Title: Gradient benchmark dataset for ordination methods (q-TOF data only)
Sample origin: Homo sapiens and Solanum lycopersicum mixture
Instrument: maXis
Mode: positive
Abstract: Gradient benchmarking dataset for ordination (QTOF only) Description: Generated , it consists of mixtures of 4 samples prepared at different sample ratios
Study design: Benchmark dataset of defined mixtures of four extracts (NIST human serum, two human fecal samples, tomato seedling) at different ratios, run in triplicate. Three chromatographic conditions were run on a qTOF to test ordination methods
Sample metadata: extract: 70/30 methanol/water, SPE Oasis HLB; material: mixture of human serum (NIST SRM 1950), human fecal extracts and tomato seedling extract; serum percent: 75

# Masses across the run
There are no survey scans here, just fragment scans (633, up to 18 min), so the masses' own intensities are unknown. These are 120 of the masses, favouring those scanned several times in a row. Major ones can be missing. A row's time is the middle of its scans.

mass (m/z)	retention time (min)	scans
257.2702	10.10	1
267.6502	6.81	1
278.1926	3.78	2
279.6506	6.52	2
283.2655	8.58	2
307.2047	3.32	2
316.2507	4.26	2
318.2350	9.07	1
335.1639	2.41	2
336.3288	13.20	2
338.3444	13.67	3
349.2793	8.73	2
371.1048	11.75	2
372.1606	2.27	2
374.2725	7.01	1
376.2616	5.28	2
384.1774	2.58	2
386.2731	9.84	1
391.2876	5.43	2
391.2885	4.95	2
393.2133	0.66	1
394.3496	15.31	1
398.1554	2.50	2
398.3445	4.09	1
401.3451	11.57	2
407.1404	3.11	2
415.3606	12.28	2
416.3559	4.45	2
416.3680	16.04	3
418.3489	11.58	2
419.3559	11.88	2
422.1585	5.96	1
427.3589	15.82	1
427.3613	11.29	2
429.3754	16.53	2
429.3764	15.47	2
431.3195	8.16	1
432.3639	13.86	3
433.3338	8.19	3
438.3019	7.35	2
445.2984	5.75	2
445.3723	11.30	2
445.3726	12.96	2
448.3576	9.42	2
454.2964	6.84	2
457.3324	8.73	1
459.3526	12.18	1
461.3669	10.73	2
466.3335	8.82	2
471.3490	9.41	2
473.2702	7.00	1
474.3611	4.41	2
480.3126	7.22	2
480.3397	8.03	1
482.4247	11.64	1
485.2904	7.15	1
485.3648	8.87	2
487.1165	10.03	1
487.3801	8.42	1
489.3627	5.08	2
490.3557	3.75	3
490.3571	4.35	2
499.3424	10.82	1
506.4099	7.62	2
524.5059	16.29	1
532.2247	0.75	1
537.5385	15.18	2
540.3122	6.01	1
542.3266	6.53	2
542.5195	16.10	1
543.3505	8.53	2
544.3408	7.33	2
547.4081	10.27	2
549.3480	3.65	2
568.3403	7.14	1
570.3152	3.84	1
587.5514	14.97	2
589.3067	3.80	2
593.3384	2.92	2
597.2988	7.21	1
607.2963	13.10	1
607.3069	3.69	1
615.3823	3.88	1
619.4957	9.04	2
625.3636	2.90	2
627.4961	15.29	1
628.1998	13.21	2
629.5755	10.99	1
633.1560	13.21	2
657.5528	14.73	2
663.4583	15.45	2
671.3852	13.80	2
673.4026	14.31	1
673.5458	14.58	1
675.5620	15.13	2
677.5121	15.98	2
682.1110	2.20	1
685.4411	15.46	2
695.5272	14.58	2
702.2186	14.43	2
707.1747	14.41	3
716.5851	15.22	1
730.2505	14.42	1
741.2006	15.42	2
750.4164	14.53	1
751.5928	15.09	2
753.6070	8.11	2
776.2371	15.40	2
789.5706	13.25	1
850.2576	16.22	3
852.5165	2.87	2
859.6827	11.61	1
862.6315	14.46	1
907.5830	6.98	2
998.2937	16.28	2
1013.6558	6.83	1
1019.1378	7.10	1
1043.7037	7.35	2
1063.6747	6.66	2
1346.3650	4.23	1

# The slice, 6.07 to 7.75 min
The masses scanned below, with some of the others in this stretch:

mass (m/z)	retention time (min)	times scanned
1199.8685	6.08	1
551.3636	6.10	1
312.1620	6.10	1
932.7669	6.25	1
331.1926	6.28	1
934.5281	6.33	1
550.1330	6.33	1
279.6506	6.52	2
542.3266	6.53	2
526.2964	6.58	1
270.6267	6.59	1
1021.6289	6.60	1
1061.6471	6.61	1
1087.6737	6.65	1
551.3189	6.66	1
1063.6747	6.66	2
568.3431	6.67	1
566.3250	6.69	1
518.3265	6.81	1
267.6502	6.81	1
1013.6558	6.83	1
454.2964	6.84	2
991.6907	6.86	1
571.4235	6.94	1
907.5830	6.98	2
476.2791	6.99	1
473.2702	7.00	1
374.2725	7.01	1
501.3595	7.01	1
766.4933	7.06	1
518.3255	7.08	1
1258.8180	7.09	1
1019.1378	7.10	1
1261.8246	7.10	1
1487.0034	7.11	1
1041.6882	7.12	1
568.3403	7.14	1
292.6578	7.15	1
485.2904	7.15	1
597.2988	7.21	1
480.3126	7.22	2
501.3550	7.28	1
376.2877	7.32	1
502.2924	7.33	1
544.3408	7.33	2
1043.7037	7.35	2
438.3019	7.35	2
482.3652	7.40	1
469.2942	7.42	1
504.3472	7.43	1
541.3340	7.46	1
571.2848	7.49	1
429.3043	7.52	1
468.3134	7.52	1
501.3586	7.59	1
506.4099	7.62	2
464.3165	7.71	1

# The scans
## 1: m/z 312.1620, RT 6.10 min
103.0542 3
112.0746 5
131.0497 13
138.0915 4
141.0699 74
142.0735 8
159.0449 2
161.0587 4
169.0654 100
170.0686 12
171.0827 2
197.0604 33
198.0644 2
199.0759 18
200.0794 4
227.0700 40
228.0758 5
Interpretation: Ion formula C19H22NO3+; adduct and structure open. (p = 1.00).
Peaks:
- 227.0700 C14H11O3+ (loss of C5H11N)
- 199.0759 C13H11O2+
- 197.0604 C13H9O2+
- 169.0654 C12H9O+
- 141.0699 C11H9+
- 131.0497 C9H7O+

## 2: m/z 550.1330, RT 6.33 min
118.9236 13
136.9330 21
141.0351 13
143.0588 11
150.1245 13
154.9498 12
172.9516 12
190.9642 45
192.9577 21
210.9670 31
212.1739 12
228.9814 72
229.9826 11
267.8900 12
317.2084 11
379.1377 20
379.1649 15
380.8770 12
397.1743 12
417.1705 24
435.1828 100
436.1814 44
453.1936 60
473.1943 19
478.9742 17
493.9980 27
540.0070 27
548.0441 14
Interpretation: Low-mass fragments fit 150.1245 C5H16N3O2+. No formula scored well. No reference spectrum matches.

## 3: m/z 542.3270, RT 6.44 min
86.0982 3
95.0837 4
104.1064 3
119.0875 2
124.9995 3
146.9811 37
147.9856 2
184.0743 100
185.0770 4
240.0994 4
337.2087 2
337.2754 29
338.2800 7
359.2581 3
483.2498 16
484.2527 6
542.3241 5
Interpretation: Ion formula probably C26H50NNaO7P+. (p = 0.87).
Peaks:
- 542.3241 C26H50NNaO7P+ precursor
- 483.2498 C23H41NaO7P+ (loss of C3H9N)
- 337.2754 C21H37O3+
- 146.9811 C2H5NaO4P+

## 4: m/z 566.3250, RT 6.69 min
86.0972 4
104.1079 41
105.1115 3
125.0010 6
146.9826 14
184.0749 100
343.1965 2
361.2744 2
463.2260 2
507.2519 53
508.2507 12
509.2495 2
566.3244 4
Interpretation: Ion formula C28H50NNaO7P+; adduct and structure open.

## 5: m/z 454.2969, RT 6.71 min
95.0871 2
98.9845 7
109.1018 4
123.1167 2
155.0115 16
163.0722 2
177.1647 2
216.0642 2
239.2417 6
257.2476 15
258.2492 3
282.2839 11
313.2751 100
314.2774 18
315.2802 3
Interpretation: Fragments are those of a lysophosphatidylethanolamine. Mass fits LPE 16:0, C21H44NO7P, as [M+H]+.
Peaks:
- 313.2751 C19H37O3+
- 257.2476 C16H33O2+
- 155.0115 C3H8O5P+
- 98.9845 H4O4P+

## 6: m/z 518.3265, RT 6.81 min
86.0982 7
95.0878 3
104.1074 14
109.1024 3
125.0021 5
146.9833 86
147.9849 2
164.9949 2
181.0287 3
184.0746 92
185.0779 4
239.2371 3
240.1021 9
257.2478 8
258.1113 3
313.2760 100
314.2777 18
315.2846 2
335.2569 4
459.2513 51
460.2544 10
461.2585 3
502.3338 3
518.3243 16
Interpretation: Ion formula C24H50NNaO7P+; adduct and structure open. (p = 1.00).
Peaks:
- 518.3243 C24H50NNaO7P+ precursor
- 459.2513 C21H41NaO7P+ (loss of C3H9N)
- 257.2478 C16H33O2+
- 104.1074 C5H14NO+

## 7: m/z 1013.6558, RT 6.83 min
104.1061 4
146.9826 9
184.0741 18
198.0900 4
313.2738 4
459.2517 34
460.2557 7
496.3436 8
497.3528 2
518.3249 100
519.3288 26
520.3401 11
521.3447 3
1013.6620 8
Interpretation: Ion formula C48H100N2NaO14P2+; adduct and structure open. (p = 0.99).
Peaks:
- 1013.6620 C48H100N2NaO14P2+ precursor
- 146.9826 C2H5NaO4P+

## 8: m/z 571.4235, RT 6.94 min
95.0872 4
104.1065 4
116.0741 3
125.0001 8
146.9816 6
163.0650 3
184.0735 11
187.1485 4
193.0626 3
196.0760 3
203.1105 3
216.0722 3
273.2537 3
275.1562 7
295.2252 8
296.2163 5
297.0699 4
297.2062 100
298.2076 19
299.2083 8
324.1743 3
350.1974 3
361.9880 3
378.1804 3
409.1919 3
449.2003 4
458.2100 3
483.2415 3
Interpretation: Ion formula C30H60NaO8+; adduct and structure open. This scan alone may not settle the call. (p = 0.92).
Peaks:
- 297.2062 C17H29O4+
- 295.2252 C16H32NaO3+

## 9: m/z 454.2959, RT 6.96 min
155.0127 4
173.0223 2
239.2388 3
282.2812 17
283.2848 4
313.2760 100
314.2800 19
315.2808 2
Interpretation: LPE 16:0, C21H44NO7P, [M+H]+; lysophosphatidylethanolamine by its class-specific fragments. Branching and the place of the chain on the backbone are not determined.

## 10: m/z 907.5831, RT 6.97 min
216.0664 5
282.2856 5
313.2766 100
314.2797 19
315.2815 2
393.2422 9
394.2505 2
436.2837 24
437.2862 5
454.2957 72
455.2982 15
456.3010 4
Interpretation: Ion formula C42H89N2O14P2+; adduct and structure open. (p = 1.00).
Peaks:
- 216.0664 C12H10NO3+

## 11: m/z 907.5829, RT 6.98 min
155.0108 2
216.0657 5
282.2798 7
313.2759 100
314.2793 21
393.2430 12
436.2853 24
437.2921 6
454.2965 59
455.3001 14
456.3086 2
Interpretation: Ion formula C42H89N2O14P2+; adduct and structure open. (p = 1.00). Likely class: Glycerophospholipids.
Peaks:
- 454.2965 C28H40NO4+
- 313.2759 C19H37O3+
- 282.2798 C18H36NO+
- 216.0657 C12H10NO3+

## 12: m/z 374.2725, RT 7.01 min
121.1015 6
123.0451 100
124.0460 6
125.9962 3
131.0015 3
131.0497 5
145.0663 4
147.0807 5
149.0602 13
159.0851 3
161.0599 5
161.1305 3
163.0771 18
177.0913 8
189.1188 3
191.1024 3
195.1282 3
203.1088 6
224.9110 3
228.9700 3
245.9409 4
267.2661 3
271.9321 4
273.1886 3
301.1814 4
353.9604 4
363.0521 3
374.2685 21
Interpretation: Ion formula C23H36NO3+; adduct and structure open. (p = 1.00). Likely class: Phenols.
Peaks:
- 374.2685 C23H36NO3+ precursor
- 301.1814 C19H25O3+ (loss of C4H11N)
- 177.0913 C11H13O2+
- 161.0599 C10H9O2+
- 149.0602 C9H9O2+
- 147.0807 C10H11O+
- 131.0497 C9H7O+
- 123.0451 C7H7O2+
- 121.1015 C9H13+

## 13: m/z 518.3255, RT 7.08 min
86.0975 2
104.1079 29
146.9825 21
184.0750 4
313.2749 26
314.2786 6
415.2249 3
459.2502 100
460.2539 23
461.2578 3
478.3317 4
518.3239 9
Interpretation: C24H50NO7P, [M+Na]+: LPC 16:0 or an isomer (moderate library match).
Peaks:
- 518.3239 C24H50NNaO7P+ precursor
- 459.2502 C21H41NaO7P+ (loss of C3H9N)
- 313.2749 C19H37O3+
- 146.9825 C2H5NaO4P+
- 104.1079 C5H14NO+
- 86.0975 C5H12N+

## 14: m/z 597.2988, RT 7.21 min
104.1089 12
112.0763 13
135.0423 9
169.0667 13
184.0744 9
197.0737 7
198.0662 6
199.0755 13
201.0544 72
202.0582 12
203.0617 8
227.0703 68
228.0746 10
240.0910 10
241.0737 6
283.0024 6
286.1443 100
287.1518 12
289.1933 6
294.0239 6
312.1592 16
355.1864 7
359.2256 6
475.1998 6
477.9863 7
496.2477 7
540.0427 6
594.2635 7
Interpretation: C36H41N2O6+; most likely C36H40N2O6 as [M+H]+. No structure assigned. (p = 0.93).
Peaks:
- 496.2477 C32H34NO4+
- 355.1864 C17H27N2O6+
- 312.1592 C19H22NO3+
- 287.1518 C17H21NO3+•
- 286.1443 C17H20NO3+
- 227.0703 C14H11O3+
- 201.0544 C12H9O3+
- 199.0755 C13H11O2+
- 112.0763 C6H10NO+
Ranked candidates for C36H40N2O6 [M+H]+:
- O=C(C=CC1C(C=Cc2ccc3c(c2)OCO3)C(C=Cc2ccc3c(c2)OCO3)C1C(=O)N1CCCCC1)N1CCCCC1 (0.10)
- O=C(C=CC1C(C=Cc2ccc3c(c2)OCO3)C(C=CC(=O)N2CCCCC2)C1c1ccc2c(c1)OCO2)N1CCCCC1 (in silico) (0.08)
- Pipercyclobutanamide B, O=C(C=CC1C(C=CC=Cc2ccc3c(c2)OCO3)C(C(=O)N2CCCCC2)C1c1ccc2c(c1)OCO2)N1CCCCC1 (0.06)
- other (0.76)

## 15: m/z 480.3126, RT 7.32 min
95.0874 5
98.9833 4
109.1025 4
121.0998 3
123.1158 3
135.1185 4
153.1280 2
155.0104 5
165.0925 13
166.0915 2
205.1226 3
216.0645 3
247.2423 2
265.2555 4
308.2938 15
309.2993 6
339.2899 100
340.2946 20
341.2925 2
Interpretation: LPE 18:1, C23H46NO7P, [M+H]+; lysophosphatidylethanolamine by its class-specific fragments. Double-bond position and branching are not determined.
Peaks:
- 339.2899 C21H39O3+
- 155.0104 C3H8O5P+

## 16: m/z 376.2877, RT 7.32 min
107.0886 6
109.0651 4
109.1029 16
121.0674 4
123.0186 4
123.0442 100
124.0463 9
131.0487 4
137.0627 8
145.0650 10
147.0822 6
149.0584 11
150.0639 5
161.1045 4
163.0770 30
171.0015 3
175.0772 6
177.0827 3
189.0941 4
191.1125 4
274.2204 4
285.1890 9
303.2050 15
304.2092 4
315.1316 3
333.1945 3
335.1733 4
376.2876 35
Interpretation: Ion formula C23H38NO3+; adduct and structure open. (p = 0.91).
Peaks:
- 376.2876 C23H38NO3+ precursor
- 145.0650 C10H9O+
- 131.0487 C9H7O+
- 123.0442 C7H7O2+

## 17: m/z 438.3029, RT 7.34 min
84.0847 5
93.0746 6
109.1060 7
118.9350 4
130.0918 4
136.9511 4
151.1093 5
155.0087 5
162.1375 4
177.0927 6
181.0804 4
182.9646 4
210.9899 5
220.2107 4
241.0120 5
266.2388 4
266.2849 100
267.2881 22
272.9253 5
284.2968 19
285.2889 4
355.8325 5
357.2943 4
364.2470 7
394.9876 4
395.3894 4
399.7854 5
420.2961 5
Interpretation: Ion formula probably C21H45NO6P+. (p = 0.77).
Peaks:
- 284.2968 C18H38NO+
- 266.2849 C18H36N+

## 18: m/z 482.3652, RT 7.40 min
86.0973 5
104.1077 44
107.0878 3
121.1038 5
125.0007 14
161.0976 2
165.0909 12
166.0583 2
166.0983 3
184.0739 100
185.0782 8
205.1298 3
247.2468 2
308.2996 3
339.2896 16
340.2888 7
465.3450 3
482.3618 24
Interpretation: A weak lead: LPC O-16:0, C24H52NO6P, [M+H]+. (p = 0.61).
Peaks:
- 482.3618 C24H53NO6P+ precursor
- 339.2896 C21H39O3+
- 184.0739 C5H15NO4P+
- 165.0909 C10H13O2+
- 125.0007 C2H6O4P+
- 104.1077 C5H14NO+
- 86.0973 C5H12N+

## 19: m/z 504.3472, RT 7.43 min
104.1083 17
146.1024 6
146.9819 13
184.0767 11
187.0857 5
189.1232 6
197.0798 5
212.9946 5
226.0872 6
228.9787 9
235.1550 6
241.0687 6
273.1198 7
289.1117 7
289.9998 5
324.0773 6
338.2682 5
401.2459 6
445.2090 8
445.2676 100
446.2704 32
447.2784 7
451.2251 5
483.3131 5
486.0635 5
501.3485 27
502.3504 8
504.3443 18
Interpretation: Comes out with scan 18, and together they fit one molecule, C24H52NO6P, as [M+H]+ there and [M+Na]+ here. That would make the ion C24H52NNaO6P+.

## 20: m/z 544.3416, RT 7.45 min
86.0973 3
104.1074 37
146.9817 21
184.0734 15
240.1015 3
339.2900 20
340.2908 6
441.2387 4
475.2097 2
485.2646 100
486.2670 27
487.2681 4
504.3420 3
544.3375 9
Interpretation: C26H52NNaO7P+; most likely C26H52NO7P as [M+Na]+. No structure assigned. (p = 0.99).
Peaks:
- 544.3375 C26H52NNaO7P+ precursor
- 485.2646 C23H43NaO7P+ (loss of C3H9N)
- 339.2900 C21H39O3+
- 146.9817 C2H5NaO4P+
- 104.1074 C5H14NO+

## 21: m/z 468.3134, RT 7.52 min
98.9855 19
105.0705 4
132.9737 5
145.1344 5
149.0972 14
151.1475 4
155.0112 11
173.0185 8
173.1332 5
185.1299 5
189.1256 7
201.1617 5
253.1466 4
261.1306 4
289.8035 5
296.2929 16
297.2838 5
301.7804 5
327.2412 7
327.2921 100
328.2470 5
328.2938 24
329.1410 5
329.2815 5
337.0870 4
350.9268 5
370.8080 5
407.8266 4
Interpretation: LPE 17:0, C22H46NO7P, [M+H]+; lysophosphatidylethanolamine by its class-specific fragments. The spectrum gives chain length, not branching or attachment site.
Peaks:
- 173.1332 C13H17+
- 155.0112 C3H8O5P+
- 149.0972 C10H13O+
- 105.0705 C8H9+

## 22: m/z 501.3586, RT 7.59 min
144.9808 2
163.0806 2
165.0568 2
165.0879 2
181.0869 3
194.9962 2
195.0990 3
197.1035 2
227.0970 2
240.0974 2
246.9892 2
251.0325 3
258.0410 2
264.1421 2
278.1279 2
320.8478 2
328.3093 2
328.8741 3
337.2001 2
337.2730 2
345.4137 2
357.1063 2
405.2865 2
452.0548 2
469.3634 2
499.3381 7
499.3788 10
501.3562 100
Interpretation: Ion formula C29H50NaO5+; adduct and structure open. Another ion of the same compound would help confirm this.

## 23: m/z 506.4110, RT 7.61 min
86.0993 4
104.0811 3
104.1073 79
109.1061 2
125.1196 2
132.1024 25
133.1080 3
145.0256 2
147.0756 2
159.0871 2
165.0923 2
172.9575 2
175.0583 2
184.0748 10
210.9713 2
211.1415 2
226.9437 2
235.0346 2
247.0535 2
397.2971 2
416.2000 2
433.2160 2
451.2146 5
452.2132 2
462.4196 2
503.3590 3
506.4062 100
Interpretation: Low-mass fragments fit 132.1024 C6H14NO2+, 104.1073 C5H14NO+. Commonly read as 104.1073 (choline), though other structures fit. No formula scored well. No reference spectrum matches.

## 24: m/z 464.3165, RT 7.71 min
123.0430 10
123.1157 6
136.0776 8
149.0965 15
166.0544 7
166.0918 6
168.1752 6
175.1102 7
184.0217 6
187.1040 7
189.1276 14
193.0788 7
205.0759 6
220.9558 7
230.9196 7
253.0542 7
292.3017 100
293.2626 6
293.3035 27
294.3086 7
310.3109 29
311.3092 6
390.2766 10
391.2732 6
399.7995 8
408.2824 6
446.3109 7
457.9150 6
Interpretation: Ion formula C23H47NO6P+; adduct and structure open. (p = 0.98).
Peaks:
- 390.2766 C20H41NO4P+ (loss of C3H6O2)
- 310.3109 C20H40NO+
- 292.3017 C20H38N+
- 189.1276 C13H17O+
- 168.1752 C11H22N+
- 149.0965 C10H13O+

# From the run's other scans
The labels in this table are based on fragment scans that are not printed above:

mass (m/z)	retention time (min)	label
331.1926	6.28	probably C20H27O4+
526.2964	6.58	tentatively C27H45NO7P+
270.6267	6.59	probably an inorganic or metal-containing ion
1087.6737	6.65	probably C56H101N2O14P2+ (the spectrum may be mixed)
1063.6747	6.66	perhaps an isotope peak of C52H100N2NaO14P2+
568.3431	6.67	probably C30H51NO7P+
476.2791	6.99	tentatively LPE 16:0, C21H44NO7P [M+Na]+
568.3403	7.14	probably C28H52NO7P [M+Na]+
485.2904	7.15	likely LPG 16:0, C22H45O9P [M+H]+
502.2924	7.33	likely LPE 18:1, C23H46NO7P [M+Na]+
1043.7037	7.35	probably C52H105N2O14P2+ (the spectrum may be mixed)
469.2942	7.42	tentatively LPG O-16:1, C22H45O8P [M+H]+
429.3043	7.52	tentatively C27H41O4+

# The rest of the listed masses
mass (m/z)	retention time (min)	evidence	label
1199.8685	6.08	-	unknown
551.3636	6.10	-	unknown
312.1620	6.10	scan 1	C19H22NO3+
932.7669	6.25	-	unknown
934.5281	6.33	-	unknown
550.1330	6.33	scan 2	unknown
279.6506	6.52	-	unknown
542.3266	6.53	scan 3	tentatively C26H50NNaO7P+
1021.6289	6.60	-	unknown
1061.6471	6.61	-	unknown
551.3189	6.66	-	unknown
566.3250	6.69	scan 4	probably C28H50NNaO7P+
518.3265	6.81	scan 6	C24H50NNaO7P+
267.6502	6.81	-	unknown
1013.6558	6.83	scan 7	C48H100N2NaO14P2+
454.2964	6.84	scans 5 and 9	LPE 16:0, C21H44NO7P [M+H]+
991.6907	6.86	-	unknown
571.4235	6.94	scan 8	probably C30H60NaO8+
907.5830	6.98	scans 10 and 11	C42H89N2O14P2+
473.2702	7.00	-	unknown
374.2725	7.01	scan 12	C23H36NO3+
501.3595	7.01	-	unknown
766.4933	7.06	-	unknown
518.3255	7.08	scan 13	tentatively LPC 16:0 or an isomer, C24H50NO7P [M+Na]+
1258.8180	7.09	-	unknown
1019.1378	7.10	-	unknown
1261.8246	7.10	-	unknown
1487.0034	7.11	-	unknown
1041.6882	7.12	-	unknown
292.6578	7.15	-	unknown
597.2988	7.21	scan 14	probably C36H40N2O6 [M+H]+
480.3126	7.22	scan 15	LPE 18:1, C23H46NO7P [M+H]+
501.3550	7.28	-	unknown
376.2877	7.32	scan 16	C23H38NO3+
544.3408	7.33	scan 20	probably C26H52NO7P [M+Na]+
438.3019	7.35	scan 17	tentatively C21H45NO6P+
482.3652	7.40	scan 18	tentatively LPC O-16:0, C24H52NO6P [M+H]+
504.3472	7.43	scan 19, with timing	probably [M+Na]+ of the molecule that gives 482.3652 (tentatively LPC O-16:0)
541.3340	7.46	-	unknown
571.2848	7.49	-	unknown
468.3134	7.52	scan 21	LPE 17:0, C22H46NO7P [M+H]+
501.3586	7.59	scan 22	probably C29H50NaO5+
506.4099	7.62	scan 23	unknown
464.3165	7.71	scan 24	C23H47NO6P+

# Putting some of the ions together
- At 7.40 min, 2 masses probably come from one molecule, tentatively LPC O-16:0 (C24H52NO6P): 482.3652 [M+H]+ and 504.3472 [M+Na]+.